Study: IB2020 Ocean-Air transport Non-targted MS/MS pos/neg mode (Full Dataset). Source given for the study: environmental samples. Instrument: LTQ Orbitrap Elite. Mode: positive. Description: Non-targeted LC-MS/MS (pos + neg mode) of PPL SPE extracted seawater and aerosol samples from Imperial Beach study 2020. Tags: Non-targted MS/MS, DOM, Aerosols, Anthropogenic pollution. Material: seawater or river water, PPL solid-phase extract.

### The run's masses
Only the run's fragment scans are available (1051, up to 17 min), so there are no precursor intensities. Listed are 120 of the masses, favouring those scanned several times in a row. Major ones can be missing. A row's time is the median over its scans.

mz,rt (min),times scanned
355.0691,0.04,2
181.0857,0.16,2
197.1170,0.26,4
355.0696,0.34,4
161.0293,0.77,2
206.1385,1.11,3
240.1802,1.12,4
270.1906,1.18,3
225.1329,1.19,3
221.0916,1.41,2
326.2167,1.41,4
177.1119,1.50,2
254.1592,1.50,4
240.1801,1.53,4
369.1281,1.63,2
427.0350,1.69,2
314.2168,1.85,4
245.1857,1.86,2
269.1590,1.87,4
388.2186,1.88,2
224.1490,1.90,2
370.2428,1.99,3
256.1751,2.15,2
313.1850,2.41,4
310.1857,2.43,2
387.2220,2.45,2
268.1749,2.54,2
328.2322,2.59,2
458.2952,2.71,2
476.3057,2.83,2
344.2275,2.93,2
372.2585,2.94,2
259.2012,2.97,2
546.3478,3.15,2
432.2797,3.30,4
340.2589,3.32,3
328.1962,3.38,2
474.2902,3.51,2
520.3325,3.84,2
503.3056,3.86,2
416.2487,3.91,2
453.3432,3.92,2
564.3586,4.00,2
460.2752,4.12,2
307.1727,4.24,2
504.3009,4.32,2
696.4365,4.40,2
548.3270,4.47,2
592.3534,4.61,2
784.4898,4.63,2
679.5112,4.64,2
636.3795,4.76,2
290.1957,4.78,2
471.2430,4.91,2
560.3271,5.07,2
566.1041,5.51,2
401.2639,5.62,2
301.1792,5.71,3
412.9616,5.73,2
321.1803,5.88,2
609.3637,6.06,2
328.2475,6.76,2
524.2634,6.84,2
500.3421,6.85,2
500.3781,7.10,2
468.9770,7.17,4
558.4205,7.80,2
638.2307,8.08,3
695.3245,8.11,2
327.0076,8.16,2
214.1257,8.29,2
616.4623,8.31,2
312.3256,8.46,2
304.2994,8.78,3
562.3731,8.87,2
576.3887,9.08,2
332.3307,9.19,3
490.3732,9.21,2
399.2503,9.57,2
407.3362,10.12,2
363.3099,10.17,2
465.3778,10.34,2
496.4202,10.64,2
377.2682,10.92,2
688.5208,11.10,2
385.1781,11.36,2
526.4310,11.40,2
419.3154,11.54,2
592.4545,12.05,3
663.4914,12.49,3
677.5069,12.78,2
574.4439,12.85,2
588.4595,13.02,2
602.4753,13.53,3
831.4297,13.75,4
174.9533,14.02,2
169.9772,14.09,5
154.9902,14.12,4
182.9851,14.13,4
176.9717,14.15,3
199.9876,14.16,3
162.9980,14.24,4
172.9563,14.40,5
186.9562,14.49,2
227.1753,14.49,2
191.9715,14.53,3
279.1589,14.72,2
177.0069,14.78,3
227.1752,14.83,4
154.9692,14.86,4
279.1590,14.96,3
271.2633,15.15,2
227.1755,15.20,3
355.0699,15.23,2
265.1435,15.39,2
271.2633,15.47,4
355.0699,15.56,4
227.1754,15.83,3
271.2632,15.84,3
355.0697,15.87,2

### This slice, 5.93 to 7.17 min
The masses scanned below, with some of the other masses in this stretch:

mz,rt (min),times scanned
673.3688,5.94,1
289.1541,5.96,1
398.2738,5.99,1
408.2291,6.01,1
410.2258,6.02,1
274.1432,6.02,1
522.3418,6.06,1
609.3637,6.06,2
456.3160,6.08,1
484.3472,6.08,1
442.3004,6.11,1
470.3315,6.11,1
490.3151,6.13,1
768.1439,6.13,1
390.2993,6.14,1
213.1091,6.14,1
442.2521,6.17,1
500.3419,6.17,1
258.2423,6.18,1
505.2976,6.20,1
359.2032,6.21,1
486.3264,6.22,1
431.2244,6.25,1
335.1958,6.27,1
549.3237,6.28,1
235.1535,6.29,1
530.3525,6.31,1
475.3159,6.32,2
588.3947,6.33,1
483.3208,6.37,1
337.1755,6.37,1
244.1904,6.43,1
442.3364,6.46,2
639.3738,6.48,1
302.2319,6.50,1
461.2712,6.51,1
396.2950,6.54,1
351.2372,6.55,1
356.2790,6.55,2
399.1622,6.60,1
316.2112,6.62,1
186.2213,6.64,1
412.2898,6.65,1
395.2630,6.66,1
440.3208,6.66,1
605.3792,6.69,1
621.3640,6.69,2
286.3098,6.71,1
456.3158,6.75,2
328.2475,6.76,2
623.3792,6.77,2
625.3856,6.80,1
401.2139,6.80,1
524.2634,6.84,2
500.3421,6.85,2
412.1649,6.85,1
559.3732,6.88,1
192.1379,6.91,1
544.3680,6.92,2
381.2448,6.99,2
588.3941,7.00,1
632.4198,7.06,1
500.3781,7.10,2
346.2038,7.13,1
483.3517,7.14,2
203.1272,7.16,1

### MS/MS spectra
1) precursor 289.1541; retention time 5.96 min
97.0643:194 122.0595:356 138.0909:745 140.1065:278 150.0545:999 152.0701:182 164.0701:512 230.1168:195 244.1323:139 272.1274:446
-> Composition C16H21N2O3+; not identified further. Estimated probability 0.99.
Assigned peaks: 272.1274 C16H18NO3+ (NH3 lost); 244.1323 C15H18NO2+ (CH3NO lost); 230.1168 C14H16NO2+ (C2H5NO lost); 164.0701 C9H10NO2+ (C7H11NO lost); 152.0701 C8H10NO2+ (C8H11NO lost); 150.0545 C8H8NO2+ (C8H13NO lost); 140.1065 C8H14NO+ (C8H7NO2 lost); 138.0909 C8H12NO+ (C8H9NO2 lost); 122.0595 C7H8NO+ (C9H13NO2 lost); 97.0643 C6H9O+ (C10H12N2O2 lost)

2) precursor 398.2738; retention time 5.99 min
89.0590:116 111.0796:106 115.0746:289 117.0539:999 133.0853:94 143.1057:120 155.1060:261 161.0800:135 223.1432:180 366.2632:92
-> C18H40NO8+; most likely C18H36O8 as [M+NH4]+. No structure assigned. Estimated probability 0.98.
Assigned peaks: 161.0800 C7H13O4+; 155.1060 C9H15O2+; 143.1057 C8H15O2+; 133.0853 C6H13O3+; 117.0539 C5H9O3+; 115.0746 C6H11O2+; 111.0796 C7H11O+; 89.0590 C4H9O2+

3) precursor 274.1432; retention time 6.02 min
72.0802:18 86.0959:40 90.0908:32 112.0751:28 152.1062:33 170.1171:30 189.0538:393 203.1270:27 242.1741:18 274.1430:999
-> C16H20NO3+; most likely C16H19NO3 as [M+H]+. No structure assigned. Estimated probability 0.93.
Assigned peaks: 274.1430 C16H20NO3+ (precursor); 189.0538 C11H9O3+ (C5H11N lost); 170.1171 C9H16NO2+ (C7H4O lost); 152.1062 C9H14NO+ (C7H6O2 lost); 112.0751 C6H10NO+ (C10H10O2 lost); 90.0908 C4H12NO+ (C12H8O2 lost); 86.0959 C5H12N+ (C11H8O3 lost); 72.0802 C4H10N+
Chance of each structure for C16H19NO3 [M+H]+: O=C(C=CC=Cc1ccc(O)c(O)c1)N1CCCCC1 0.49; CC1CCCN1C(=O)C=CC=Cc1ccc(O)c(O)c1 0.03; something else 0.48

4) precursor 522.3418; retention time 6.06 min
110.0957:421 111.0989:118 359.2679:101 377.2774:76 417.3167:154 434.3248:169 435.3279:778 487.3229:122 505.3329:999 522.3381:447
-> Tentative composition C29H48NO7+. This ion alone may not settle the call.

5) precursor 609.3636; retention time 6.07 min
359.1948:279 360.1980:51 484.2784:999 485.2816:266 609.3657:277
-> Tentative composition C34H49N4O6+. Estimated probability 0.66. Likely class: Tetrapyrroles and derivatives.
Assigned peaks: 609.3657 C34H49N4O6+ (precursor); 484.2784 C27H38N3O5+ (C7H11NO lost); 359.1948 C20H27N2O4+

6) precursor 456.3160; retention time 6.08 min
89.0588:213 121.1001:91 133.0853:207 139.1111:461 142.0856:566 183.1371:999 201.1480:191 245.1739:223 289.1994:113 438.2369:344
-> Composition C21H46NO9+; not identified further. This scan alone may not settle the call. Estimated probability 0.96.
Assigned peaks: 245.1739 C13H25O4+; 201.1480 C11H21O3+; 183.1371 C11H19O2+; 139.1111 C9H15O+; 133.0853 C6H13O3+; 121.1001 C9H13+; 89.0588 C4H9O2+

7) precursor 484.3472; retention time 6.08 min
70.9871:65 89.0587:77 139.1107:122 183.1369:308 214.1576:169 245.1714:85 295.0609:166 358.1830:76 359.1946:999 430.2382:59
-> Composition C23H50NO9+; not identified further. This scan alone may not settle the call.

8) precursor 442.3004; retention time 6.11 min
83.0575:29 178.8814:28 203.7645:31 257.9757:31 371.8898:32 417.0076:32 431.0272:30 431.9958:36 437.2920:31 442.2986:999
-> Composition C20H44NO9+; not identified further. This scan alone may not settle the call.

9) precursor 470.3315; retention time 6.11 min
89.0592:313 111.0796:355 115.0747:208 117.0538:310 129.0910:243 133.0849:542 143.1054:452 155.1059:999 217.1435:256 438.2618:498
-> Low-mass fragments fit 155.1059 C9H15O2+, 133.0849 C6H13O3+, 129.0910 C7H13O2+, 117.0538 C5H9O3+, 115.0747 C6H11O2+, 111.0796 C7H11O+, 89.0592 C4H9O2+. Commonly read as 133.0849 (polyethylene glycol unit), 89.0592 (polyethylene glycol unit), though other structures fit.

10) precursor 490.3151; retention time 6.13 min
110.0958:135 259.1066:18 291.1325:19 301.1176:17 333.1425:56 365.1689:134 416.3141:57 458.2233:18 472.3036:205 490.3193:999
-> Neutral losses: H2O to 472.3036, C2H2O3 to 416.3141. Low-mass fragments fit 110.0958 C7H12N+.

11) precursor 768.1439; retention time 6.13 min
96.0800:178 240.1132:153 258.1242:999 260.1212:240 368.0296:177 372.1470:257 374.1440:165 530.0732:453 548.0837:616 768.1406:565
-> Low-mass fragments fit 96.0800 C6H10N+.

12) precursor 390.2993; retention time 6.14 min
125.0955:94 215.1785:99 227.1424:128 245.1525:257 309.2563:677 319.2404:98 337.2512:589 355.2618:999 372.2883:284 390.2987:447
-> Composition C24H40NO3+; not identified further. Estimated probability 0.98.
Assigned peaks: 390.2987 C24H40NO3+ (precursor); 372.2883 C24H38NO2+ (H2O lost); 355.2618 C24H35O2+ (H2O + NH3 lost); 337.2512 C24H33O+ (2 H2O + NH3 lost); 319.2404 C24H31+; 309.2563 C23H33+; 245.1525 C16H21O2+ (C8H19NO lost); 215.1785 C16H23+ (C8H17NO3 lost); 125.0955 C8H13O+

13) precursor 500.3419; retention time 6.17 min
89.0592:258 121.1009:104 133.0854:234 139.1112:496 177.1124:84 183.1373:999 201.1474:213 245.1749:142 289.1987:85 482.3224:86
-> C23H50NO10+; most likely C23H46O10 as [M+NH4]+. No structure assigned. Estimated probability 0.95.
Assigned peaks: 201.1474 C11H21O3+; 183.1373 C11H19O2+; 139.1112 C9H15O+; 133.0854 C6H13O3+; 121.1009 C9H13+; 89.0592 C4H9O2+

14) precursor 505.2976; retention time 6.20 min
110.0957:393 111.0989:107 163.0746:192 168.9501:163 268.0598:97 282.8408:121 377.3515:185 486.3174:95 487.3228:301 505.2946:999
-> Appears at about the same time as scan 13, and together they fit one molecule, C23H46O10, as [M+NH4]+ there and [M+Na]+ here. Without that clue: Low-mass fragments fit 110.0957 C7H12N+.

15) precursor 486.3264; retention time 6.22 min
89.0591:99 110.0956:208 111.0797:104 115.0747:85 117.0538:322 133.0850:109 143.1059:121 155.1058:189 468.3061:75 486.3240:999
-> Composition C22H48NO10+; not identified further. Estimated probability 1.00.
Assigned peaks: 486.3240 C22H48NO10+ (precursor); 155.1058 C9H15O2+; 143.1059 C8H15O2+; 133.0850 C6H13O3+; 117.0538 C5H9O3+; 115.0747 C6H11O2+; 111.0797 C7H11O+; 89.0591 C4H9O2+

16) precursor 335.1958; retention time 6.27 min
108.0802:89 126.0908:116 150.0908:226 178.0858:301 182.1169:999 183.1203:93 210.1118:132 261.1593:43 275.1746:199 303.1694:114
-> C18H27N2O4+; most likely C18H26N2O4 as [M+H]+. No structure assigned. Estimated probability 0.85.
Assigned peaks: 303.1694 C17H23N2O3+ (CH4O lost); 275.1746 C16H23N2O2+ (C2H4O2 lost); 261.1593 C15H21N2O2+ (C3H6O2 lost); 210.1118 C11H16NO3+ (C7H11NO lost); 182.1169 C10H16NO2+ (C8H11NO2 lost); 178.0858 C10H12NO2+ (C8H15NO2 lost); 150.0908 C9H12NO+ (C9H15NO3 lost); 126.0908 C7H12NO+; 108.0802 C7H10N+

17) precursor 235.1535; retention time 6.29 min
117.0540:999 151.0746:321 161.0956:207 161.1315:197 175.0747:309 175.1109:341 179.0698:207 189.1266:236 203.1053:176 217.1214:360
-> C11H23O5+; most likely C11H22O5 as [M+H]+. No structure assigned.

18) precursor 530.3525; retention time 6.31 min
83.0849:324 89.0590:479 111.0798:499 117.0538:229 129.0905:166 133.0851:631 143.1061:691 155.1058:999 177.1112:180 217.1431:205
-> C24H52NO11+; most likely C24H48O11 as [M+NH4]+. No structure assigned. Estimated probability 0.95.
Assigned peaks: 217.1431 C11H21O4+; 177.1112 C8H17O4+; 155.1058 C9H15O2+; 143.1061 C8H15O2+; 133.0851 C6H13O3+; 129.0905 C7H13O2+; 117.0538 C5H9O3+; 111.0798 C7H11O+; 89.0590 C4H9O2+; 83.0849 C6H11+

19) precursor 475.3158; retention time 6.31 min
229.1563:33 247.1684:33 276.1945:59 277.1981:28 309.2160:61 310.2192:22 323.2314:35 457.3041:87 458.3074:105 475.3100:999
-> Neutral losses: H2O to 457.3041.

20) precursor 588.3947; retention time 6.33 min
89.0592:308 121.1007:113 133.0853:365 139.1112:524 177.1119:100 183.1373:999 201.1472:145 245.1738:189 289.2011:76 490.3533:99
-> C27H58NO12+; most likely C27H54O12 as [M+NH4]+. No structure assigned. Estimated probability 0.97.
Assigned peaks: 245.1738 C13H25O4+; 201.1472 C11H21O3+; 183.1373 C11H19O2+; 177.1119 C8H17O4+; 139.1112 C9H15O+; 133.0853 C6H13O3+; 121.1007 C9H13+; 89.0592 C4H9O2+

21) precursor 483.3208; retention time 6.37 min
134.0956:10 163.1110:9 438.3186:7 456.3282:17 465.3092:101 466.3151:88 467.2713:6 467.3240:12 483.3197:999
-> Tentative composition C29H43N2O4+. Estimated probability 0.61.
Assigned peaks: 483.3197 C29H43N2O4+ (precursor); 466.3151 C29H42N2O3+•; 465.3092 C29H41N2O3+ (H2O lost); 163.1110 C11H15O+; 134.0956 C9H12N+

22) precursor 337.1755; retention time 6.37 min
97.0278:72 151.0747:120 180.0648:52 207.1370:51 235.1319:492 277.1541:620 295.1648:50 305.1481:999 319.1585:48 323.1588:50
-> Tentative composition C17H25N2O5+. This scan alone may not settle the call. Estimated probability 0.76.
Assigned peaks: 323.1588 C16H23N2O5+ (CH2 lost); 305.1481 C16H21N2O4+ (CH4O lost); 295.1648 C15H23N2O4+ (C2H2O lost); 277.1541 C15H21N2O3+ (C2H4O2 lost); 235.1319 C14H19O3+ (C3H6N2O2 lost); 207.1370 C13H19O2+ (C4H6N2O3 lost); 180.0648 C9H10NO3+ (C8H15NO2 lost); 151.0747 C9H11O2+ (C8H14N2O3 lost); 97.0278 C5H5O2+

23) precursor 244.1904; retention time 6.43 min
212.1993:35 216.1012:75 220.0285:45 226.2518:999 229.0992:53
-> Tentative composition C13H26NO3+. This scan alone may not settle the call.

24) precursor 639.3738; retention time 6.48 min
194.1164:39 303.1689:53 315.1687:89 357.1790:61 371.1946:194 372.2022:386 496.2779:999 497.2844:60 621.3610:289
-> Tentative composition C35H51N4O7+. Estimated probability 0.68.
Assigned peaks: 621.3610 C35H49N4O6+ (H2O lost); 496.2779 C28H38N3O5+ (C7H13NO2 lost); 372.2022 C21H28N2O4+•; 371.1946 C21H27N2O4+; 357.1790 C20H25N2O4+; 315.1687 C18H23N2O3+; 303.1689 C17H23N2O3+

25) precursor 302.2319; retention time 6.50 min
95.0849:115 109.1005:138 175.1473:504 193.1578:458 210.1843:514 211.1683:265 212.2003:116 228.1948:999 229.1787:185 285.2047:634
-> Composition C16H32NO4+; not identified further. Estimated probability 0.93.
Assigned peaks: 285.2047 C16H29O4+ (NH3 lost); 229.1787 C13H25O3+ (C3H7NO lost); 228.1948 C13H26NO2+ (C3H6O2 lost); 212.2003 C13H26NO+ (C3H6O3 lost); 211.1683 C13H23O2+ (C3H9NO2 lost); 210.1843 C13H24NO+ (C3H8O3 lost); 193.1578 C13H21O+; 175.1473 C13H19+; 109.1005 C8H13+ (C8H19NO4 lost); 95.0849 C7H11+

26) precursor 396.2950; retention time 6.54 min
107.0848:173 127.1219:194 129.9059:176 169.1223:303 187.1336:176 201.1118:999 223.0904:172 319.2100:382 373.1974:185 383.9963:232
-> Low-mass fragments fit 127.1219 C7H15N2+, 107.0848 C8H11+.

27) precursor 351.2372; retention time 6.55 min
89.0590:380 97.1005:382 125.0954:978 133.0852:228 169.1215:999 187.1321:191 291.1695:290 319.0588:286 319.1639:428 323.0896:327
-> C17H35O7+; most likely C17H34O7 as [M+H]+. No structure assigned. Estimated probability 0.95. Likely class: Fatty Acyls.
Assigned peaks: 187.1321 C10H19O3+ (C7H16O4 lost); 169.1215 C10H17O2+; 133.0852 C6H13O3+; 125.0954 C8H13O+; 97.1005 C7H13+; 89.0590 C4H9O2+

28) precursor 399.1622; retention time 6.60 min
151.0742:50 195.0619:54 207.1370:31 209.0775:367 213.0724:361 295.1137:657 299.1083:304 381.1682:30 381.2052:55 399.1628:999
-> C17H28NaO9+; most likely C17H28O9 as [M+Na]+. No structure assigned. Estimated probability 0.96. Likely class: Carboxylic acids and derivatives.
Assigned peaks: 399.1628 C17H28NaO9+ (precursor); 299.1083 C12H20NaO7+ (C5H8O2 lost); 295.1137 C13H20NaO6+ (C4H8O3 lost); 213.0724 C8H14NaO5+ (C9H14O4 lost); 209.0775 C9H14NaO4+ (C8H14O5 lost); 207.1370 C13H19O2+ (C4H9NaO7 lost); 195.0619 C8H12NaO4+; 151.0742 C9H11O2+
Chance of each structure for C17H28O9 [M+Na]+: COC(=O)CC(C)OC(=O)CC(C)OC(=O)CC(C)OC(=O)CC(C)O (in silico) 0.20; something else 0.80

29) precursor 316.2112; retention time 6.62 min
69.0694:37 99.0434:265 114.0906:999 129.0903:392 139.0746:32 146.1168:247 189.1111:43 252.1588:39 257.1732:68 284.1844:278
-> C16H30NO5+; most likely C16H29NO5 as [M+H]+. No structure assigned. Estimated probability 0.98. Likely class: Fatty Acyls.
Assigned peaks: 284.1844 C15H26NO4+ (CH4O lost); 257.1732 C14H25O4+ (C2H5NO lost); 189.1111 C9H17O4+ (C7H13NO lost); 146.1168 C7H16NO2+ (C9H14O3 lost); 129.0903 C7H13O2+ (C9H17NO3 lost); 114.0906 C6H12NO+; 99.0434 C5H7O2+
Chance of each structure for C16H29NO5 [M+H]+: O=C(O)CCCCCCCCC(=O)NCCCCCC(=O)O (in silico) 0.04; COC(=O)CCCCCCC(=O)NCCCCCC(=O)OC (in silico) 0.03; COC(=O)CCCCCNC(=O)CCCCCCCC(=O)O (in silico) 0.03; something else 0.90

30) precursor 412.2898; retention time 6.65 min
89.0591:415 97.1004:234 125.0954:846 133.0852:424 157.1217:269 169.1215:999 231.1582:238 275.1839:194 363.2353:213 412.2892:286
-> C19H42NO8+; most likely C19H38O8 as [M+NH4]+. No structure assigned. Estimated probability 0.99. Likely class: Fatty Acyls.
Assigned peaks: 412.2892 C19H42NO8+ (precursor); 363.2353 C18H35O7+; 169.1215 C10H17O2+; 157.1217 C9H17O2+; 133.0852 C6H13O3+; 125.0954 C8H13O+; 97.1004 C7H13+; 89.0591 C4H9O2+

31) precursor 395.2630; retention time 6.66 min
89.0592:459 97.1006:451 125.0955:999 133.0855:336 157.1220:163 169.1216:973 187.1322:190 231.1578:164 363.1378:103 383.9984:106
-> Elutes with scan 30, and together they fit one molecule, C19H38O8, as [M+NH4]+ there and [M+H]+ here. That would make the ion C19H39O8+.
Assigned peaks: 231.1578 C12H23O4+ (C7H16O4 lost); 187.1322 C10H19O3+; 169.1216 C10H17O2+; 157.1220 C9H17O2+; 133.0855 C6H13O3+; 125.0955 C8H13O+; 97.1006 C7H13+; 89.0592 C4H9O2+

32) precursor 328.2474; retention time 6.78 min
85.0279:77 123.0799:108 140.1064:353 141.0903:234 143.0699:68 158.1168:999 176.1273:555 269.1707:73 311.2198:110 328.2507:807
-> Level 3: C18H33NO4 | [M+H]+ | CC(C)CC1NC(=O)CCCCCCCC(C)OC(=O)CC1O or isomer.
Assigned peaks: 176.1273 C8H18NO3+ (C10H16O lost); 158.1168 C8H16NO2+ (C10H18O2 lost); 140.1064 C8H14NO+ (C10H20O3 lost); 123.0799 C8H11O+

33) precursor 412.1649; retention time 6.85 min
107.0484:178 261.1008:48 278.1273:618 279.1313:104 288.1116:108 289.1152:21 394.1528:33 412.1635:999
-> [M+H]+, C25H21N3O3, OC(Cc1ccc(O)cc1)=Nc1ncc(-c2ccc(O)cc2)nc1Cc1ccccc1, Coelenteramide [level 2].
Assigned peaks: 412.1635 C25H22N3O3+ (precursor); 394.1528 C25H20N3O2+ (H2O lost); 288.1116 C18H14N3O+ (C7H8O2 lost); 278.1273 C17H16N3O+ (C8H6O2 lost); 261.1008 C17H13N2O+ (C8H9NO2 lost); 107.0484 C7H7O+ hydroxybenzyl

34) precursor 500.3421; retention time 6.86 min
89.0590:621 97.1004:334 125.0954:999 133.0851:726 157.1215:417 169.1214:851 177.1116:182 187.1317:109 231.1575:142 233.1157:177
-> C23H50NO10+; most likely C23H46O10 as [M+NH4]+. No structure assigned. Estimated probability 0.98. Likely class: Fatty Acyls.
Assigned peaks: 233.1157 C14H17O3+; 231.1575 C12H23O4+; 187.1317 C10H19O3+; 177.1116 C8H17O4+; 169.1214 C10H17O2+; 157.1215 C9H17O2+; 133.0851 C6H13O3+; 125.0954 C8H13O+; 97.1004 C7H13+; 89.0590 C4H9O2+
Chance of each structure for C23H46O10 [M+NH4]+: COC(=O)CCCCCCCOCCOCCOCCOCCOCCOCCOCCO (in silico) 0.15; something else 0.85

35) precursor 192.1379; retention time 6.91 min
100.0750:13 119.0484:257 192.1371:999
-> Composition C12H18NO+; not identified further. Estimated probability 1.00. Likely class: Benzene and substituted derivatives.
Assigned peaks: 192.1371 C12H18NO+ (precursor); 119.0484 C8H7O+ (C4H11N lost); 100.0750 C5H10NO+ (C7H8 lost)

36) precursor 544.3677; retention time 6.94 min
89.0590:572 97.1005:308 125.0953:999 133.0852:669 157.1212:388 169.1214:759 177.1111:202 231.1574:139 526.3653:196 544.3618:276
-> C25H54NO11+; most likely C25H50O11 as [M+NH4]+. No structure assigned. Estimated probability 0.98.
Assigned peaks: 544.3618 C25H54NO11+ (precursor); 231.1574 C12H23O4+; 177.1111 C8H17O4+; 169.1214 C10H17O2+; 157.1212 C9H17O2+; 133.0852 C6H13O3+; 125.0953 C8H13O+; 97.1005 C7H13+; 89.0590 C4H9O2+
Chance of each structure for C25H50O11 [M+NH4]+: COC(=O)CCCCCCCOCCOCCOCCOCCOCCOCCOCCOCCO (in silico) 0.13; something else 0.87

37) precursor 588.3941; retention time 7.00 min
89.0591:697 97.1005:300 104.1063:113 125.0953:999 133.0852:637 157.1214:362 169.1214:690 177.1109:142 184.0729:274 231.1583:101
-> C27H58NO12+; most likely C27H54O12 as [M+NH4]+. No structure assigned. Estimated probability 0.97.
Assigned peaks: 231.1583 C12H23O4+; 177.1109 C8H17O4+; 169.1214 C10H17O2+; 157.1214 C9H17O2+; 133.0852 C6H13O3+; 125.0953 C8H13O+; 97.1005 C7H13+; 89.0591 C4H9O2+

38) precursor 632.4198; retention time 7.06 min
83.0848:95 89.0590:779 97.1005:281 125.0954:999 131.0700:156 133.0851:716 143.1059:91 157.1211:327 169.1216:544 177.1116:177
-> C29H62NO13+; most likely C29H58O13 as [M+NH4]+. No structure assigned. Estimated probability 0.96. Likely class: Fatty Acyls.
Assigned peaks: 177.1116 C8H17O4+; 169.1216 C10H17O2+; 157.1211 C9H17O2+; 143.1059 C8H15O2+; 133.0851 C6H13O3+; 131.0700 C6H11O3+; 125.0954 C8H13O+; 97.1005 C7H13+; 89.0590 C4H9O2+; 83.0848 C6H11+
Chance of each structure for C29H58O13 [M+NH4]+: COC(=O)CCCCCCCOCCOCCOCCOCCOCCOCCOCCOCCOCCOCCO (in silico) 0.16; something else 0.84

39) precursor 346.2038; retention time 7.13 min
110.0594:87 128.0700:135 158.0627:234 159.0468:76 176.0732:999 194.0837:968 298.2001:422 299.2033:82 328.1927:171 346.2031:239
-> Tentative composition C17H32NO4S+. Estimated probability 0.87.
Assigned peaks: 346.2031 C17H32NO4S+ (precursor); 328.1927 C17H30NO3S+ (H2O lost); 298.2001 C16H28NO4+ (CH4S lost); 194.0837 C7H16NO3S+ (C10H16O lost); 176.0732 C7H14NO2S+ (C10H18O2 lost); 159.0468 C7H11O2S+ (C10H21NO2 lost); 158.0627 C7H12NOS+ (C10H20O3 lost); 128.0700 C6H10NO2+; 110.0594 C6H8NO+

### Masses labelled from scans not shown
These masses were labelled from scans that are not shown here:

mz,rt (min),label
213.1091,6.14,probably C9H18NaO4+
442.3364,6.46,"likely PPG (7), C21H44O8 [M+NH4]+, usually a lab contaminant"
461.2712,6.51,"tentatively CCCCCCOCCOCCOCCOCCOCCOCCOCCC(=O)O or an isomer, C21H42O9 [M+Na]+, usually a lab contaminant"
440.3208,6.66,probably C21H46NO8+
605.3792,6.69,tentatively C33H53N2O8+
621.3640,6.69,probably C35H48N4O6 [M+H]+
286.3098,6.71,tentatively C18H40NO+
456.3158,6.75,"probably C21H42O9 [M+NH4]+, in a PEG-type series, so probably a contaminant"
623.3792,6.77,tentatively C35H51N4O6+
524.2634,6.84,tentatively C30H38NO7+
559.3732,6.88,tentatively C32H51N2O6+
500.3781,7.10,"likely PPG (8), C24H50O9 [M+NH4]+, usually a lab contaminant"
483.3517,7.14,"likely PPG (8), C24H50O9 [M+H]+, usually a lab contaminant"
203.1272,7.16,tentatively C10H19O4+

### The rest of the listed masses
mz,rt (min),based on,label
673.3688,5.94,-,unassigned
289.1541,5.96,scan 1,C16H21N2O3+
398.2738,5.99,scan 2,probably C18H36O8 [M+NH4]+
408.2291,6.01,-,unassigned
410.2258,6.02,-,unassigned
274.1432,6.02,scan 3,probably C16H19NO3 [M+H]+
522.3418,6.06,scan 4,tentatively C29H48NO7+
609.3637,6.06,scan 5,tentatively C34H49N4O6+
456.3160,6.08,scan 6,probably C21H46NO9+
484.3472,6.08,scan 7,probably C23H50NO9+
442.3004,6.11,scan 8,probably C20H44NO9+
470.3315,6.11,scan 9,unassigned
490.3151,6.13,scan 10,unassigned
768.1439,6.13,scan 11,unassigned
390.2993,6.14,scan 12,C24H40NO3+
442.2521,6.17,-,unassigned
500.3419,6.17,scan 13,probably C23H46O10 [M+NH4]+
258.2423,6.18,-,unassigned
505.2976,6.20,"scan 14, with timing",probably [M+Na]+ of the molecule that gives 500.3419 (C23H46O10)
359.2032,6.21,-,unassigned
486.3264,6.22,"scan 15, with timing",probably [2M+NH4]+ of the molecule that gives 235.1535 (C11H22O5)
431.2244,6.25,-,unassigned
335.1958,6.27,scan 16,probably C18H26N2O4 [M+H]+
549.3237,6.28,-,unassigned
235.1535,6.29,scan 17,probably C11H22O5 [M+H]+
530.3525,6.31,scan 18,probably C24H48O11 [M+NH4]+
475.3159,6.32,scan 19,unassigned
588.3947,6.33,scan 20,probably C27H54O12 [M+NH4]+
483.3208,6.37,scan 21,tentatively C29H43N2O4+
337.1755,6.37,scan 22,tentatively C17H25N2O5+
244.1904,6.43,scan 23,tentatively C13H26NO3+
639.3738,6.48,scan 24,tentatively C35H51N4O7+
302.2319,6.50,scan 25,C16H32NO4+
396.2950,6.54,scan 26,unassigned
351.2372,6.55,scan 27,probably C17H34O7 [M+H]+
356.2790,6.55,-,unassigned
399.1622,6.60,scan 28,probably C17H28O9 [M+Na]+
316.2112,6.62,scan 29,probably C16H29NO5 [M+H]+
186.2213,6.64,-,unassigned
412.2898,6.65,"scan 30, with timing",probably [M+NH4]+ of the molecule that gives 395.2630 (C19H38O8)
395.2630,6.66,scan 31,probably C19H38O8 [M+H]+
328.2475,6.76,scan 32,"tentatively CC(C)CC1NC(=O)CCCCCCCC(C)OC(=O)CC1O or an isomer, C18H33NO4 [M+H]+"
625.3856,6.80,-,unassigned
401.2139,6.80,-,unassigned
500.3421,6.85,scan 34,"probably C23H46O10 [M+NH4]+, in a PEG-type series, so probably a contaminant"
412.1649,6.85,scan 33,"putatively Coelenteramide, C25H21N3O3 [M+H]+"
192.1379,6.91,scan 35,C12H18NO+
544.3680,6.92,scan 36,"probably C25H50O11 [M+NH4]+, in a PEG-type series, so probably a contaminant"
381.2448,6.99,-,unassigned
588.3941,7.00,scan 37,"probably C27H54O12 [M+NH4]+, in a PEG-type series, so probably a contaminant"
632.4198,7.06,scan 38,"probably C29H58O13 [M+NH4]+, in a PEG-type series, so probably a contaminant"
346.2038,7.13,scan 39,tentatively C17H32NO4S+

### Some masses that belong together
- At 6.17 min, 2 masses probably come from one molecule, C23H46O10: 500.3419 [M+NH4]+ and 505.2976 [M+Na]+.
- At 6.29 min, 2 masses probably come from one molecule, C11H22O5: 235.1535 [M+H]+ and 486.3264 [2M+NH4]+.
- At 6.66 min, 2 masses probably come from one molecule, C19H38O8: 395.2630 [M+H]+ and 412.2898 [M+NH4]+.